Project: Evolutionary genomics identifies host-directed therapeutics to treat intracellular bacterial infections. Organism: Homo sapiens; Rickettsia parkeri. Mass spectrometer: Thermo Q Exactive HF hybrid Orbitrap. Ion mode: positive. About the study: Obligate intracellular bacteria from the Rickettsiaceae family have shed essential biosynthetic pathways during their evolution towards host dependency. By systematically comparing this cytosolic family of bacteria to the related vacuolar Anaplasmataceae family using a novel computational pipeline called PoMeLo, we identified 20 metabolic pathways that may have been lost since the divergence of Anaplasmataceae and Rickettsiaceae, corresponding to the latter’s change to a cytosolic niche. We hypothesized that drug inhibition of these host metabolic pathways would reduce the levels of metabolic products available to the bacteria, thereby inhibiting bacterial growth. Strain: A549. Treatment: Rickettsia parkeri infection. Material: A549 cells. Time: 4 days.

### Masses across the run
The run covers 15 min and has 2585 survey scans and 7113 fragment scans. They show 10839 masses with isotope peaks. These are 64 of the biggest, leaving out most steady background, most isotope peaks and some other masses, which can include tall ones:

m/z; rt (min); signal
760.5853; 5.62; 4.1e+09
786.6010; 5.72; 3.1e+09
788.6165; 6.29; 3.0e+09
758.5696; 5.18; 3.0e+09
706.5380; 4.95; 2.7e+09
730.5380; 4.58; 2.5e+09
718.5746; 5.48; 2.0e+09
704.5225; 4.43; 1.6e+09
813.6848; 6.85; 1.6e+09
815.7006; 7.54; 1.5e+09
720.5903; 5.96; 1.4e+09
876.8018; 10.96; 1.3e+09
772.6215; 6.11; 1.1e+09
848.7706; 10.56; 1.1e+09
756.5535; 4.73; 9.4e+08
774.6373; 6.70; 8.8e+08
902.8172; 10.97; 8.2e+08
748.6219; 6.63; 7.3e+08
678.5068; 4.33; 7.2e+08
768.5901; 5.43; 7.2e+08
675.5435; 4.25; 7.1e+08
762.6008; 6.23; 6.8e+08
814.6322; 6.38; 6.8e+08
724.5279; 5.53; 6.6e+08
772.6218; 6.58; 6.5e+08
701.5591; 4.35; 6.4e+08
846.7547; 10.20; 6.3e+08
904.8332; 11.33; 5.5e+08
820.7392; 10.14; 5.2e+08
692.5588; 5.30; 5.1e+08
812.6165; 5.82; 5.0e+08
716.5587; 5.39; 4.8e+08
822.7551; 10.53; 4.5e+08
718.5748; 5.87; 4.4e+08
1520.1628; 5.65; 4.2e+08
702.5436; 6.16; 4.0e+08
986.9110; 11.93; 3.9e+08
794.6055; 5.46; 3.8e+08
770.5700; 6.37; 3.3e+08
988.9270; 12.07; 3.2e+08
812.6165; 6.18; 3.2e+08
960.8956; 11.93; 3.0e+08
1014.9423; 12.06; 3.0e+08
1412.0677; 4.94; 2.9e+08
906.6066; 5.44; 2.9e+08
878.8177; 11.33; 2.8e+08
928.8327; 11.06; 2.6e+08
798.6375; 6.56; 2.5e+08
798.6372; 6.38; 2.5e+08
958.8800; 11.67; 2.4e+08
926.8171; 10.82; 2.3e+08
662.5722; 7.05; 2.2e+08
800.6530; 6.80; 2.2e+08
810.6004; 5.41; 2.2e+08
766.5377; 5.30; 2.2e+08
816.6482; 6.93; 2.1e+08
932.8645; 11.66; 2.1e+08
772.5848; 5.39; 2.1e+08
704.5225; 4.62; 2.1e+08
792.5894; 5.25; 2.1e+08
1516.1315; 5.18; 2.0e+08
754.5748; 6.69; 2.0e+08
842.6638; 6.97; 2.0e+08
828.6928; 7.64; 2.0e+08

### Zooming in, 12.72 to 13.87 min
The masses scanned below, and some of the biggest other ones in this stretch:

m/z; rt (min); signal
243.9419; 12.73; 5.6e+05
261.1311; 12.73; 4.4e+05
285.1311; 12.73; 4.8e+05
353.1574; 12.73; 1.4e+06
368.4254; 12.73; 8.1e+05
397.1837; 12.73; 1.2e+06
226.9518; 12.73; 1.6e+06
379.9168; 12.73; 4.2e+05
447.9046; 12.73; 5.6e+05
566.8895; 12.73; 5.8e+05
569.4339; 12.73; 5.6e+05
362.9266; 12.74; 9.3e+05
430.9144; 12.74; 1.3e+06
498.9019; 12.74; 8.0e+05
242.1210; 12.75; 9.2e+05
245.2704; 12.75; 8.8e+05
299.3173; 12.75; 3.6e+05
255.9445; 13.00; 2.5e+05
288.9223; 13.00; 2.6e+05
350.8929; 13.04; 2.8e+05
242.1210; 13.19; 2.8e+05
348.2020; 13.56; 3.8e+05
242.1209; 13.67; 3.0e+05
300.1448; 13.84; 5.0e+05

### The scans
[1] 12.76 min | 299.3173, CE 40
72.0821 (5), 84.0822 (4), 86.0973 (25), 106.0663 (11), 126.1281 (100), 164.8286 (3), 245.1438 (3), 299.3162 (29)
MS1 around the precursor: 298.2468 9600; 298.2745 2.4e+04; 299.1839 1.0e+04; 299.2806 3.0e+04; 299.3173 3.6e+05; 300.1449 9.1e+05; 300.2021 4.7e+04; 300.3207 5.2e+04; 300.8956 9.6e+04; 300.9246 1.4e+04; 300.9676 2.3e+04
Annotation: Formula candidates: C17H39N4+ 0.81. The first would be C17H38N4 as [M+H]+. Under C17H39N4+: fragments: 126.1281 C8H16N+, 106.0663 C7H8N+, 86.0973 C5H12N+, 84.0822 C5H10N+, 72.0821 C4H10N+.

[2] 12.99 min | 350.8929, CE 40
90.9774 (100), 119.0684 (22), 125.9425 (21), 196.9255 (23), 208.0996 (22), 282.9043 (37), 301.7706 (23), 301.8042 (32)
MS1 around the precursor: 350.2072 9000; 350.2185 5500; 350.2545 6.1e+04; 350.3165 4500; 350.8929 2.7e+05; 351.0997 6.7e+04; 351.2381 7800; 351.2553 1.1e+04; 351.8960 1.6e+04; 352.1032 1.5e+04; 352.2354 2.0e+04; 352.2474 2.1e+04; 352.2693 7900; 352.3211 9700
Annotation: Likely inorganic or metal-containing ion.

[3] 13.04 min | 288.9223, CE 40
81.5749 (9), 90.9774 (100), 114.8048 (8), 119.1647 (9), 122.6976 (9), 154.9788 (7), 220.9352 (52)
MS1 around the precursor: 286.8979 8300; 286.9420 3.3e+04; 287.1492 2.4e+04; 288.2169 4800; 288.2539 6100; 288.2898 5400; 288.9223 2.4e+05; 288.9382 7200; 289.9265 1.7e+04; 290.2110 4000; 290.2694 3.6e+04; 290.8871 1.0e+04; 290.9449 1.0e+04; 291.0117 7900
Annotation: Likely inorganic or metal-containing ion. A better scan would help confirm this.

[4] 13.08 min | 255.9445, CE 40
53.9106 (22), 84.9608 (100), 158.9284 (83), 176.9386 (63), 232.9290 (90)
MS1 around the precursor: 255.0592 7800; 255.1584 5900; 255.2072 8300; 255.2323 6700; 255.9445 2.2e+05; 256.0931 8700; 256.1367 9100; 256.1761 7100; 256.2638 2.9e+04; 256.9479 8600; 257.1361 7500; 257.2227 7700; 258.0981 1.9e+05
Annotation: Likely inorganic or metal-containing ion.

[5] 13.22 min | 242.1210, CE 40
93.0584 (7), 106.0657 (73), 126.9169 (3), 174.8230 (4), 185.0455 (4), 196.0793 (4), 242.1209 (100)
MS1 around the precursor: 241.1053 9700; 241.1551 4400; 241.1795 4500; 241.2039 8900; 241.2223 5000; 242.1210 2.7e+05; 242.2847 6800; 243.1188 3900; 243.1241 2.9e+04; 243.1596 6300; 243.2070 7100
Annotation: Formula candidates: C12H20NO2S+ 0.78. The first would be C12H19NO2S as [M+H]+. Under C12H20NO2S+: assigned product ions: 196.0793 C10H14NOS+, 106.0657 C7H8N+.

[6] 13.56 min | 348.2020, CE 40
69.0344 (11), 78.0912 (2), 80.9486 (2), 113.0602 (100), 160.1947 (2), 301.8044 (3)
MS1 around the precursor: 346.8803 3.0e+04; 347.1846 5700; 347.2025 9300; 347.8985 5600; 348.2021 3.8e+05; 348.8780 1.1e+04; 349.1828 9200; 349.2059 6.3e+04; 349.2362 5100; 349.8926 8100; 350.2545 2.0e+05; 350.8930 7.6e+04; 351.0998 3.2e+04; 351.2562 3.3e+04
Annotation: Tentatively Tetraethylene glycol dimethacrylate, C=C(C)C(=O)OCCOCCOCCOCCOC(=O)C(=C)C or a related isomer (C16H26O7, [M+NH4]+).
Fragment ions:
69.0344: C4H5O+
113.0602: C6H9O2+
Chance of each structure for C16H26O7 [M+NH4]+:
0.32 Tetraethylene glycol dimethacrylate, C=C(C)C(=O)OCCOCCOCCOCCOC(=O)C(=C)C
0.68 other

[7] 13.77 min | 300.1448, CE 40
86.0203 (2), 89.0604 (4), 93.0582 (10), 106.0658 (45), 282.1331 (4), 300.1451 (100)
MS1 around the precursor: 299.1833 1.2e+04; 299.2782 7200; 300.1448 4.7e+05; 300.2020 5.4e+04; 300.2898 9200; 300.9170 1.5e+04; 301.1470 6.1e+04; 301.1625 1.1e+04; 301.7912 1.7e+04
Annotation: Formula candidates: C14H22NO6+ 0.87. The first would be C14H21NO6 as [M+H]+. Under C14H22NO6+: peaks explained: 106.0658 C7H8N+, 89.0604 C4H9O2+.

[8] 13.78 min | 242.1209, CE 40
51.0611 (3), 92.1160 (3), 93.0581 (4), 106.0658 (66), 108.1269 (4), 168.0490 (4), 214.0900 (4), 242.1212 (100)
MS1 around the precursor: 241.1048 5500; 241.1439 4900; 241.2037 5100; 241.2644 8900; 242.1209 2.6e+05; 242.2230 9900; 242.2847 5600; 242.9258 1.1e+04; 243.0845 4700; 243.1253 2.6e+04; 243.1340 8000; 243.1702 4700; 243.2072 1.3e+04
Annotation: Likely formula C12H19NO2S ([M+H]+, ion C12H20NO2S+). A better scan would help confirm this.
Fragment ions:
106.0658: C7H8N+
168.0490: C8H10NOS+
214.0900: C10H16NO2S+
242.1212: C12H20NO2S+ (precursor)

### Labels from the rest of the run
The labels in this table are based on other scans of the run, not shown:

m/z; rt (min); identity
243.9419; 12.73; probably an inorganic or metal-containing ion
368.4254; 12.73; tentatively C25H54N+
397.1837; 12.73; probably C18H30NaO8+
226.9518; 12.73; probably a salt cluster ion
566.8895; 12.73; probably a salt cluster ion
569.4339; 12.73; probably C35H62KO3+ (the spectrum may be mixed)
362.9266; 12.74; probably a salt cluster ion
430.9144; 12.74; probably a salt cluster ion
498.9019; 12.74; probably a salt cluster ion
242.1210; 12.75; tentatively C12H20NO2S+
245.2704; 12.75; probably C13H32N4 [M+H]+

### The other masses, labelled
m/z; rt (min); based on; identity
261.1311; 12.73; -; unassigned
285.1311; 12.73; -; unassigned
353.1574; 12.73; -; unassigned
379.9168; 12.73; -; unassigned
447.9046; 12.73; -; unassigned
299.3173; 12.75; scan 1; unassigned
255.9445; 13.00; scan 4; probably an inorganic or metal-containing ion
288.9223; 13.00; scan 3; probably an inorganic or metal-containing ion
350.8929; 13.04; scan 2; probably an inorganic or metal-containing ion
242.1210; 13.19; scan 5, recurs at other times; unassigned (perhaps background, or a peak's tail)
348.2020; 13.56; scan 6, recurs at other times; tentatively Tetraethylene glycol dimethacrylate or an isomer, C16H26O7 [M+NH4]+, usually a lab contaminant (perhaps background, or a peak's tail)
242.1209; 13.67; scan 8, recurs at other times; probably C12H19NO2S [M+H]+ (perhaps background, or a peak's tail)
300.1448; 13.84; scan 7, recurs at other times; unassigned (perhaps background, or a peak's tail)